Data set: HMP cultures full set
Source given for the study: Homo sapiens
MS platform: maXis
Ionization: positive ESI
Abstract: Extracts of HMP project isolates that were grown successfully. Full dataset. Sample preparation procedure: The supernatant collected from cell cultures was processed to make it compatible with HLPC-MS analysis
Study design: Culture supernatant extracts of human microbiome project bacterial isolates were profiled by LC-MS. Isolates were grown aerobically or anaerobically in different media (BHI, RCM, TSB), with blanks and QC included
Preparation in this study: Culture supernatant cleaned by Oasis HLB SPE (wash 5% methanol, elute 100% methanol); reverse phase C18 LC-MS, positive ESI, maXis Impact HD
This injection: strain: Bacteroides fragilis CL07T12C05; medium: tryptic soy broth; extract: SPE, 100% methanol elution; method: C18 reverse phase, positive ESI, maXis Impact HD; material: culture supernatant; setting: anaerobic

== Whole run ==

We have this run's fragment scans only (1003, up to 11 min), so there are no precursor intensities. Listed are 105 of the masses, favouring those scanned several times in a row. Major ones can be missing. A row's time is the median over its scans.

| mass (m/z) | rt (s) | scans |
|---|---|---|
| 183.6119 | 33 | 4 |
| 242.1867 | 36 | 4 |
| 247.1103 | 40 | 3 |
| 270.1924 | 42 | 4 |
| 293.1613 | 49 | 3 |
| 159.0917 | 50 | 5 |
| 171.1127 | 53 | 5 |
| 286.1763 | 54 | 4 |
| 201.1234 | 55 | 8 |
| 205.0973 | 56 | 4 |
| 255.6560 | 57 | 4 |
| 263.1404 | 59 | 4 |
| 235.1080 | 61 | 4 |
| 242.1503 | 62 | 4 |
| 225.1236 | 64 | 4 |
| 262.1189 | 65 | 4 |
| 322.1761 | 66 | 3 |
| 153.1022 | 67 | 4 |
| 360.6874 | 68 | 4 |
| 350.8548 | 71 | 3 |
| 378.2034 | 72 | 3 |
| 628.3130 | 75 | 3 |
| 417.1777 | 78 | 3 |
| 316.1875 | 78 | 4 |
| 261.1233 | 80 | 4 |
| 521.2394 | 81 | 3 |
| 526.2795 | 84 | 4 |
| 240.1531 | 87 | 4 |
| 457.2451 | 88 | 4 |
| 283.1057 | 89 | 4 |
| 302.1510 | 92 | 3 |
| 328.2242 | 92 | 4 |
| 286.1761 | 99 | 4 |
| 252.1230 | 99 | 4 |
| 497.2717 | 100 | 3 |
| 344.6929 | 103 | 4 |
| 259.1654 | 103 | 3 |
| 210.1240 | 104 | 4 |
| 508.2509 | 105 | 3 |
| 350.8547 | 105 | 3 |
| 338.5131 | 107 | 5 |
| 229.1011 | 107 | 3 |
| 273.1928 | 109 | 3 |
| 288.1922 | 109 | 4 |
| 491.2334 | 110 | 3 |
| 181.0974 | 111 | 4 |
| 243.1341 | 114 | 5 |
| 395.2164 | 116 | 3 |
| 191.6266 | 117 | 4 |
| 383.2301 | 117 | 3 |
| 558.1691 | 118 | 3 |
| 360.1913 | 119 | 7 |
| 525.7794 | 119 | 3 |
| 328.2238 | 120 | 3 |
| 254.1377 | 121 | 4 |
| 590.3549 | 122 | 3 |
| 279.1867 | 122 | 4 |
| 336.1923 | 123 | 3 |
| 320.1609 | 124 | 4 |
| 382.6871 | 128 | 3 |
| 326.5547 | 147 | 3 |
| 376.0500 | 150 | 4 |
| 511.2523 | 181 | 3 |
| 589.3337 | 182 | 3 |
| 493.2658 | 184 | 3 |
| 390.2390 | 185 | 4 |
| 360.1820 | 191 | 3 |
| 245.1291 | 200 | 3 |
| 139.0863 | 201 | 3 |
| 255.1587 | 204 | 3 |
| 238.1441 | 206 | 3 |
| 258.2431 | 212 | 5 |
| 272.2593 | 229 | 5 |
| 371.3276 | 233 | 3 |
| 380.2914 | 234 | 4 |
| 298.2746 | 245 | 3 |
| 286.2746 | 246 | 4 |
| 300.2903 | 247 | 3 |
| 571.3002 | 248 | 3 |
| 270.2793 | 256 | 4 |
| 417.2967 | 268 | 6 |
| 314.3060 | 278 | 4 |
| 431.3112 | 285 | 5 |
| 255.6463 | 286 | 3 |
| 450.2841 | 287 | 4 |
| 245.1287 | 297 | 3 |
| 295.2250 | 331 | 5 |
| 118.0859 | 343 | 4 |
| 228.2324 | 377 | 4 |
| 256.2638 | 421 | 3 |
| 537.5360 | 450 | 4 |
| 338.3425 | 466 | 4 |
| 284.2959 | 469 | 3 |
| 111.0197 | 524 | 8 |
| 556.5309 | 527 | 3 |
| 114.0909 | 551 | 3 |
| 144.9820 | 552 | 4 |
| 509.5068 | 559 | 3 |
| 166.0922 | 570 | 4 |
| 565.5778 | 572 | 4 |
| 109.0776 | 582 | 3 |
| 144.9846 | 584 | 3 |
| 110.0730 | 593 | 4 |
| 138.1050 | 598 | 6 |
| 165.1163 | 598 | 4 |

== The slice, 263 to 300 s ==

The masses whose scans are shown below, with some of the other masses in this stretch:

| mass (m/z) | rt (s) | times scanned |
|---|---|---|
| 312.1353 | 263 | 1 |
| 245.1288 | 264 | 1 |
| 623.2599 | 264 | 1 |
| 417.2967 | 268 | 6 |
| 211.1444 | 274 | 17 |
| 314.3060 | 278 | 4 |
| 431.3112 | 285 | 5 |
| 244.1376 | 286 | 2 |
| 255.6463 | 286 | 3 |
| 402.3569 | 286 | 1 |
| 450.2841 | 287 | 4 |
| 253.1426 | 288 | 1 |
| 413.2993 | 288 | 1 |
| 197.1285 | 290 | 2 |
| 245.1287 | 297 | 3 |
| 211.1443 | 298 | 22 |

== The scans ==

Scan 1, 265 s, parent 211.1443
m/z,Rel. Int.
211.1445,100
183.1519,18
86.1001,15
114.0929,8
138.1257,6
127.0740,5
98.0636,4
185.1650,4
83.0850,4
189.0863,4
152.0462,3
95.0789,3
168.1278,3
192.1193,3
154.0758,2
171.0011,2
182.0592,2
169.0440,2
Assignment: Ion formula C11H19N2O2+; adduct and structure open.

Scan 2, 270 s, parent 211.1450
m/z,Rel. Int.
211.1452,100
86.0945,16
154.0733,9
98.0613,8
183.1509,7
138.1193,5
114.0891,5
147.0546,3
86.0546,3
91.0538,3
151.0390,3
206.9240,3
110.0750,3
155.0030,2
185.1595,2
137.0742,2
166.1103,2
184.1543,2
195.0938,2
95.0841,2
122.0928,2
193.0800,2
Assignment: Likely formula C11H18N2O2 ([M+H]+, ion C11H19N2O2+).

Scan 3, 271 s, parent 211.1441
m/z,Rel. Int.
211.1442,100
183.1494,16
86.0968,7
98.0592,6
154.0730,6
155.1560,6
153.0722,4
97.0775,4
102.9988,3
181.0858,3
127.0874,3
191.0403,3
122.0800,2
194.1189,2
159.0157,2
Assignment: [M+H]+ of C11H18N2O2; a weak lead is Cyclo(proline-leucine), CC(C)CC1NC(=O)C2CCCN2C1=O or something close to it. (p = 0.63). Likely class: Carboxylic acids and derivatives.
Chance of each structure for C11H18N2O2 [M+H]+: Cyclo(proline-leucine), CC(C)CC1NC(=O)C2CCCN2C1=O: 0.43 | CCCCC1NC(=O)C2CCCN2C1=O: 0.10 | not listed: 0.47
Peak assignments: m/z 211.1442 C11H19N2O2+ (precursor) | m/z 183.1494 C10H19N2O+ | m/z 154.0730 C7H10N2O2+• | m/z 127.0874 C6H11N2O+ | m/z 98.0592 C5H8NO+ | m/z 86.0968 C5H12N+

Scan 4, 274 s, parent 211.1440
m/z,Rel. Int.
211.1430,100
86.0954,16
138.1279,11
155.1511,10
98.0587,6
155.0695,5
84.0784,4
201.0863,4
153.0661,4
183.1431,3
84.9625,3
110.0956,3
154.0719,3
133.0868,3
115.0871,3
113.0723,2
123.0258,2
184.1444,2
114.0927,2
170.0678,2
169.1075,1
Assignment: [M+H]+ of C11H18N2O2; a weak lead is Cyclo(proline-leucine), CC(C)CC1NC(=O)C2CCCN2C1=O or something close to it.

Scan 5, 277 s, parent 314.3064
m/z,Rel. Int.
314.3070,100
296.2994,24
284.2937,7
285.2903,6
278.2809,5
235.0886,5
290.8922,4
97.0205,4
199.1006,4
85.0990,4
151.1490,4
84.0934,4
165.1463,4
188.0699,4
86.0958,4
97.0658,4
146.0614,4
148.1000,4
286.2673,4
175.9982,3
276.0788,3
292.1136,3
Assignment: Tentative composition C19H40NO2+.

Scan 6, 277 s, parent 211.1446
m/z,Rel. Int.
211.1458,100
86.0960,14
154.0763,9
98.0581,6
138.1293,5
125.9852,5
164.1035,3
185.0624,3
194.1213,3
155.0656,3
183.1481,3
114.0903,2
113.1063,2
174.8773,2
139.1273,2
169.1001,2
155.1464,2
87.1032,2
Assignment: Fragments with one fitting formula: 113.1063 C6H13N2+, 86.0960 C5H12N+. Often a marker: 86.0960 (leucine or isoleucine immonium); isomers are possible.

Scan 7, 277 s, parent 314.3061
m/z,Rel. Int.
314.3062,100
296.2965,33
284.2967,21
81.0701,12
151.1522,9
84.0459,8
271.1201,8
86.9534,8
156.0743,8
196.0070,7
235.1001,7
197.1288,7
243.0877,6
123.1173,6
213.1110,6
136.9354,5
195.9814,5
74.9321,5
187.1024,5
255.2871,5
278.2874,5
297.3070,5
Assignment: Likely formula C19H39NO2 ([M+H]+, ion C19H40NO2+).

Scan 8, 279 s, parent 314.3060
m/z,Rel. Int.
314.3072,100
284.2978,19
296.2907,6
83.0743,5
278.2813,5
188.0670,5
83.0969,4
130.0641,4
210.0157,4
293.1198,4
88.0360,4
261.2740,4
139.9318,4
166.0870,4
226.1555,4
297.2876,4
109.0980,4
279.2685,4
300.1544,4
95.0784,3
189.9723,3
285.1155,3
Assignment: Tentative composition C19H40NO2+.

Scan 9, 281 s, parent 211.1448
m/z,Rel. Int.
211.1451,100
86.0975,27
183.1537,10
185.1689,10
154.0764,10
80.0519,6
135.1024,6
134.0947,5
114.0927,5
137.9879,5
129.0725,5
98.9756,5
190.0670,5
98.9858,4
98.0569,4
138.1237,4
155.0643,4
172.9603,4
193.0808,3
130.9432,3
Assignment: [M+H]+ of C11H18N2O2; a weak lead is Cyclo(proline-leucine), CC(C)CC1NC(=O)C2CCCN2C1=O or something close to it.

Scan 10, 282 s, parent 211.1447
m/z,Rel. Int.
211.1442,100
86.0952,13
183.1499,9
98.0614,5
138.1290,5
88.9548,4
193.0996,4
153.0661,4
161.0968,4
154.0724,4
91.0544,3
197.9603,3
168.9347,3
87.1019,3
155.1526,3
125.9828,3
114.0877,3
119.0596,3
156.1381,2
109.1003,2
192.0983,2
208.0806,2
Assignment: [M+H]+ of C11H18N2O2; a weak lead is Cyclo(proline-leucine), CC(C)CC1NC(=O)C2CCCN2C1=O or something close to it.

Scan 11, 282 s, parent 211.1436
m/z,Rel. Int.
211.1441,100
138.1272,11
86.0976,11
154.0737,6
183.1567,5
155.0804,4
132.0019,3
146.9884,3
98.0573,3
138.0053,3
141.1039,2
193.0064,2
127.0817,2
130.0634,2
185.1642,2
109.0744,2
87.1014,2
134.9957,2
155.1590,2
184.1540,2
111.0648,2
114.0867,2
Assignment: [M+H]+ of C11H18N2O2; a weak lead is Cyclo(proline-leucine), CC(C)CC1NC(=O)C2CCCN2C1=O or something close to it.

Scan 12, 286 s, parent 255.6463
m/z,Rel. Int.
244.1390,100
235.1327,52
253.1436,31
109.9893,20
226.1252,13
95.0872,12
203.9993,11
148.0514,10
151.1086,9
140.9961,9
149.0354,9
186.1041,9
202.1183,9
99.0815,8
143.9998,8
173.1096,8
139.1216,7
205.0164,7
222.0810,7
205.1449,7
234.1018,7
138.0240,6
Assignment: No annotation.

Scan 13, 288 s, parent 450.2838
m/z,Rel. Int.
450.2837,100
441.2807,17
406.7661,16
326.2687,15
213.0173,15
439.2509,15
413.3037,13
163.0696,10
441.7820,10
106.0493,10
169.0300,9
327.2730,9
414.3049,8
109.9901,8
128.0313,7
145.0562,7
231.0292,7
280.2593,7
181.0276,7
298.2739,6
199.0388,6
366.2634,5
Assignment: Precursor loses HCl to 414.3049. Fragments with one fitting formula: 106.0493 C3H8NO3+.

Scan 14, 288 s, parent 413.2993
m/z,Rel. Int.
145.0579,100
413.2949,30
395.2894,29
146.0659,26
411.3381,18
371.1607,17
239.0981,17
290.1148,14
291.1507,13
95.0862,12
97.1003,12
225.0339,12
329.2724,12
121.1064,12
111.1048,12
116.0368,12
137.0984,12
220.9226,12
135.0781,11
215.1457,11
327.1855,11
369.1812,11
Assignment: Precursor loses H2O to 395.2894. Fragments with one fitting formula: 97.1003 C7H13+, 95.0862 C7H11+.

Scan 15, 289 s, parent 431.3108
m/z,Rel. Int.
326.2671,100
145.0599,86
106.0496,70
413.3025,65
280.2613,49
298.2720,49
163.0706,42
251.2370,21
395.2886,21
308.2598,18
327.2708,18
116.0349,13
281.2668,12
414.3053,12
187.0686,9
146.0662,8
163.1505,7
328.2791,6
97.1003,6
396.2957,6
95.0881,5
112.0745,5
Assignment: Likely formula C22H42N2O6 ([M+H]+, ion C22H43N2O6+). (p = 0.98). Likely class: Carboxylic acids and derivatives.
Chance of each structure for C22H42N2O6 [M+H]+: N-3-hydroxy-13-methyl-hexadecanoyl glycyl-serine, CC(C)CCCCCCCCCCCC(O)CC(=O)NCC(=O)NC(CO)C(=O)O: 0.46 | CCCCCCCCCCCCCCC(O)CC(=O)NCC(=O)NC(CO)C(=O)O (in silico): 0.04 | not listed: 0.50
Peak assignments: m/z 413.3025 C22H41N2O5+ | m/z 395.2886 C22H39N2O4+ | m/z 326.2671 C19H36NO3+ | m/z 308.2598 C19H34NO2+ | m/z 298.2720 C18H36NO2+ | m/z 280.2613 C18H34NO+ | m/z 251.2370 C17H31O+ | m/z 163.0706 C5H11N2O4+ | m/z 145.0599 C5H9N2O3+ | m/z 116.0349 C4H6NO3+ | m/z 112.0745 C6H10NO+ | m/z 106.0496 C3H8NO3+ | m/z 97.1003 C7H13+

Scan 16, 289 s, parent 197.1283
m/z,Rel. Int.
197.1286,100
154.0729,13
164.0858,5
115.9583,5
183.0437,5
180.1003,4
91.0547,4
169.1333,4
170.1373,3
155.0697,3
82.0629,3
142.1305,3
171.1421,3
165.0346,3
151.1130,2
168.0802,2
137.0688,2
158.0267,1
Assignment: Likely formula C10H16N2O2 ([M+H]+, ion C10H17N2O2+).

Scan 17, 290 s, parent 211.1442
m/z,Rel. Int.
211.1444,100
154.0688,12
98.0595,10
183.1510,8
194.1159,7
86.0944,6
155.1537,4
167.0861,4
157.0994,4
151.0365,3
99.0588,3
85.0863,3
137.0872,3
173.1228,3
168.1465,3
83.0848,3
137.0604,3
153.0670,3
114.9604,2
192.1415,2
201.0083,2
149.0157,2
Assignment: Ion formula C11H19N2O2+; adduct and structure open.

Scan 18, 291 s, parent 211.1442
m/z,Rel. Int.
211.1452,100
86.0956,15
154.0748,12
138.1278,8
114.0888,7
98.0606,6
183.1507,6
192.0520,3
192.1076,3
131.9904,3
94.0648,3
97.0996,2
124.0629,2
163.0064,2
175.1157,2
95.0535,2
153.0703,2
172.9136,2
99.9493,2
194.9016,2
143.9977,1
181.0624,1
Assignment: [M+H]+ of C11H18N2O2; a weak lead is Cyclo(proline-leucine), CC(C)CC1NC(=O)C2CCCN2C1=O or something close to it.

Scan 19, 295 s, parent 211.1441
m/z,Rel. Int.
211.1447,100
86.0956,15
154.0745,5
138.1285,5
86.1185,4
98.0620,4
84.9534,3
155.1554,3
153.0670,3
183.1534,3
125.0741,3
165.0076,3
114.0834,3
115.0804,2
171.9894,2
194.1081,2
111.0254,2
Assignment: [M+H]+ of C11H18N2O2; a weak lead is Cyclo(proline-leucine), CC(C)CC1NC(=O)C2CCCN2C1=O or something close to it.

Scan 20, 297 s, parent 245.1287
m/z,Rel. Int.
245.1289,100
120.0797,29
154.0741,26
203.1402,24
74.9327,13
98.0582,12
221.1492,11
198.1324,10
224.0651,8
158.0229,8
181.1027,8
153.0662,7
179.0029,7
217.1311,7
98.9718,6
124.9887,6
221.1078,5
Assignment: Likely formula C14H16N2O2 ([M+H]+, ion C14H17N2O2+).

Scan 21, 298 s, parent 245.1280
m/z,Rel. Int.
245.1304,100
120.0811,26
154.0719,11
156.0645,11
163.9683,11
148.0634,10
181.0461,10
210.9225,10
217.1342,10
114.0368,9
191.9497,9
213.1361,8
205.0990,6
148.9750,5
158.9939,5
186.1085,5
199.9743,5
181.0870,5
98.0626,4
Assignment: Precursor loses CO to 217.1342. Fragments with one fitting formula: 120.0811 C8H10N+. Often a marker: 120.0811 (phenylalanine immonium); isomers are possible.

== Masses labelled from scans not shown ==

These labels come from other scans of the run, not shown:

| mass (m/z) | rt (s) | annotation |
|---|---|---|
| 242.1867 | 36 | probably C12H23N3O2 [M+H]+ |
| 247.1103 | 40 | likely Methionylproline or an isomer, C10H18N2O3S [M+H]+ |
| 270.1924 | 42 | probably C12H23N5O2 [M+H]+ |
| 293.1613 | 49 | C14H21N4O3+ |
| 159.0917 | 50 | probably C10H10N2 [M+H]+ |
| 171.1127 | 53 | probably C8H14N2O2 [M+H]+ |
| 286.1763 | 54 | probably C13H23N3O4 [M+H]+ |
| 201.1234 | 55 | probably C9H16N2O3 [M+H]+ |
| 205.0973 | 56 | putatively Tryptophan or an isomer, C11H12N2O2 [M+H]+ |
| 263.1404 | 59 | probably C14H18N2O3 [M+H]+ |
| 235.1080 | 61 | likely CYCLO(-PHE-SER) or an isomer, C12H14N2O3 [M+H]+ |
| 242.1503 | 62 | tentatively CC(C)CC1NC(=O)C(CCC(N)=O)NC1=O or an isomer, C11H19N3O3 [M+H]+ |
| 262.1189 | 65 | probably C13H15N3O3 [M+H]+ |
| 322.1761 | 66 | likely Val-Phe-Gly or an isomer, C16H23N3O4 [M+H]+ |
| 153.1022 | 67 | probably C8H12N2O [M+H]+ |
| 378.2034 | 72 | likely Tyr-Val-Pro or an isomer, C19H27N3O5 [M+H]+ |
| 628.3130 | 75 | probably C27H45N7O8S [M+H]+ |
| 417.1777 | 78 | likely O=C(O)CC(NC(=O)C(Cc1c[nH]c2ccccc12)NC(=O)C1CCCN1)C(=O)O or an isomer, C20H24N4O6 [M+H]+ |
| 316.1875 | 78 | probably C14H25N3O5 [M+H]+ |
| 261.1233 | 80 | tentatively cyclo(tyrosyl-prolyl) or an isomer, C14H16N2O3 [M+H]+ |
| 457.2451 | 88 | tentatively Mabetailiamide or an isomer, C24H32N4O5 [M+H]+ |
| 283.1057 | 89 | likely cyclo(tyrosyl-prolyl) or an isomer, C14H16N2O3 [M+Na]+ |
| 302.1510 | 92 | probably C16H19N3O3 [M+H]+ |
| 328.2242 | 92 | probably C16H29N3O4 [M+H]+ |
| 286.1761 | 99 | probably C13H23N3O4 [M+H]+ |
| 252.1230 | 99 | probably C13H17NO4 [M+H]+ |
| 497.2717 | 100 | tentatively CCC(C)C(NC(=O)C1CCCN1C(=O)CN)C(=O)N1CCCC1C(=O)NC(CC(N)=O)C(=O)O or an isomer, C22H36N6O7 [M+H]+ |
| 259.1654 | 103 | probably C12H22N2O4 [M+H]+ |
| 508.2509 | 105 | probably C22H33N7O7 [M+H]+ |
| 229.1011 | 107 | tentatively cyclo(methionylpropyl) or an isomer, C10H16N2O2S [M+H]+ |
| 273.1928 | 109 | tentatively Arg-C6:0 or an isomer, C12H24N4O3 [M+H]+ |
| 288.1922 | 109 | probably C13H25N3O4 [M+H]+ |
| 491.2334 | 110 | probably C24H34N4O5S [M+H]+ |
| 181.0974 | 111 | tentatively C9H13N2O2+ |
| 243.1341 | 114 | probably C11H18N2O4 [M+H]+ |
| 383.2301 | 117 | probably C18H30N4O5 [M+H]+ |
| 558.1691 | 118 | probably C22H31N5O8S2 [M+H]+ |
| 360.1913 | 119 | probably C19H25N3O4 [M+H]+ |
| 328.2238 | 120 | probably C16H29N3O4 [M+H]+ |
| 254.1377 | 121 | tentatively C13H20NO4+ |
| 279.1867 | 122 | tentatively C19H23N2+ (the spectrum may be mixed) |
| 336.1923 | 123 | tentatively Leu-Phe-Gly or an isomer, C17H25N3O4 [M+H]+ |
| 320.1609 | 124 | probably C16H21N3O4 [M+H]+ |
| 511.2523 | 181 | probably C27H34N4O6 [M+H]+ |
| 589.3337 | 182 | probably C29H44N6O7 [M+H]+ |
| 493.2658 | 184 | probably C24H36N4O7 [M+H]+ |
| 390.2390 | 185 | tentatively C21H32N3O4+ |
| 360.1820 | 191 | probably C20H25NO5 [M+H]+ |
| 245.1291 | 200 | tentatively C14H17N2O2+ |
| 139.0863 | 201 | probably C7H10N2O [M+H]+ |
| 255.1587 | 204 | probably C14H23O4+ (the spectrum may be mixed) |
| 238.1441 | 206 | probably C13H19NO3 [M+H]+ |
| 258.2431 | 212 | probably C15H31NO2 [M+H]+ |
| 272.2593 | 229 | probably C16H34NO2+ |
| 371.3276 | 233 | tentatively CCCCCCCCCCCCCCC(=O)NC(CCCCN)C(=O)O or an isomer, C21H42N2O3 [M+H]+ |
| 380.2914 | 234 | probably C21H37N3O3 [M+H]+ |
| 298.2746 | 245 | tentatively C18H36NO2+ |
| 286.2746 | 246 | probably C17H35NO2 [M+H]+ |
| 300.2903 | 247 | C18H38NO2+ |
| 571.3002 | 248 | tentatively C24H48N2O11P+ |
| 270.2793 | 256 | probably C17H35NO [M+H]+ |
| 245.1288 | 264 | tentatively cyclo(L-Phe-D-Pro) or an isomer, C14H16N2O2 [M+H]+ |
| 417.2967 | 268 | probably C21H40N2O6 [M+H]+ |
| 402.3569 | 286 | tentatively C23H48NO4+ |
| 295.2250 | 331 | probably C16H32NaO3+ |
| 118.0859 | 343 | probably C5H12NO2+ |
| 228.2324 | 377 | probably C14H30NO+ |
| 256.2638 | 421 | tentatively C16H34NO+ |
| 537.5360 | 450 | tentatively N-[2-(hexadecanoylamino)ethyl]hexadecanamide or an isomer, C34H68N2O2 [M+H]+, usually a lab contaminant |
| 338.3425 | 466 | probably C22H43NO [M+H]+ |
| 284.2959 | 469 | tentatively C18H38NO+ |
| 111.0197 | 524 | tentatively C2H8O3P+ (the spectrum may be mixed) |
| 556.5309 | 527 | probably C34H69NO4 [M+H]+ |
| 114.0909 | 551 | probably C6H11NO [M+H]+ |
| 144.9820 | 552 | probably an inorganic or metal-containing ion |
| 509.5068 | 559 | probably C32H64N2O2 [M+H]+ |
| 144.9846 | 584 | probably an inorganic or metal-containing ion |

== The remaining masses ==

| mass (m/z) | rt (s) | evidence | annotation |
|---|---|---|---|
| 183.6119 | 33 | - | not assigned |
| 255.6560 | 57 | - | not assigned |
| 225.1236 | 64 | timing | probably [M+H-NH3]+ of the molecule that gives 242.1503 (tentatively CC(C)CC1NC(=O)C(CCC(N)=O)NC1=O or an isomer) |
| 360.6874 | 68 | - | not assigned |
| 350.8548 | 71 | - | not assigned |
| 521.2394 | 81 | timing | probably [2M+H]+ of the molecule that gives 261.1233 (tentatively cyclo(tyrosyl-prolyl) or an isomer) |
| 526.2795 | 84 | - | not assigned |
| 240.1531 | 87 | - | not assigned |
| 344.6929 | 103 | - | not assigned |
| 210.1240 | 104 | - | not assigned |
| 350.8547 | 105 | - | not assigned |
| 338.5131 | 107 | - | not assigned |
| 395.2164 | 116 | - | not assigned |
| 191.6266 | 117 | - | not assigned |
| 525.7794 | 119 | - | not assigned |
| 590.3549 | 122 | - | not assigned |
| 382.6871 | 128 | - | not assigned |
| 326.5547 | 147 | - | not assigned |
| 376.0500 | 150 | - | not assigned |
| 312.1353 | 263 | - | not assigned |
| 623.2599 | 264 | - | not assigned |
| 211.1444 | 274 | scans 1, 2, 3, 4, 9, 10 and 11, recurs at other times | tentatively Cyclo(proline-leucine) or an isomer, C11H18N2O2 [M+H]+ (perhaps background, or a peak's tail) |
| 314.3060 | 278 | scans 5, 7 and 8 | probably C19H39NO2 [M+H]+ |
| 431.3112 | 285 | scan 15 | probably C22H42N2O6 [M+H]+ |
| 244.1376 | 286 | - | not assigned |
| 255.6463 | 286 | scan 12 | not assigned |
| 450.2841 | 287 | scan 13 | not assigned |
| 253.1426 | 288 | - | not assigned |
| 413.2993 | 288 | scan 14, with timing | probably [M+H-H2O]+ of the molecule that gives 431.3112 (C22H42N2O6) |
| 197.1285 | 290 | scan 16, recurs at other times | probably C10H16N2O2 [M+H]+ (perhaps background, or a peak's tail) |
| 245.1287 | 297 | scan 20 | probably C14H16N2O2 [M+H]+ |
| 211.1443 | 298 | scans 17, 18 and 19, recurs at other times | tentatively Cyclo(proline-leucine) or an isomer, C11H18N2O2 [M+H]+ (perhaps background, or a peak's tail) |
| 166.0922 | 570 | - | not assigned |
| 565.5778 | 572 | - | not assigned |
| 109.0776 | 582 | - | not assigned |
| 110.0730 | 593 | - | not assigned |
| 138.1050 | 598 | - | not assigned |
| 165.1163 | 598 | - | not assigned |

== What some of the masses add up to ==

- At 62 s, 2 masses probably come from one molecule, tentatively CC(C)CC1NC(=O)C(CCC(N)=O)NC1=O or an isomer (C11H19N3O3): 242.1503 [M+H]+ and 225.1236 [M+H-NH3]+.
- At 80 s, 2 masses probably come from one molecule, tentatively cyclo(tyrosyl-prolyl) or an isomer (C14H16N2O3): 261.1233 [M+H]+ and 521.2394 [2M+H]+.
- At 285 s, 2 masses probably come from one molecule, C22H42N2O6: 431.3112 [M+H]+ and 413.2993 [M+H-H2O]+.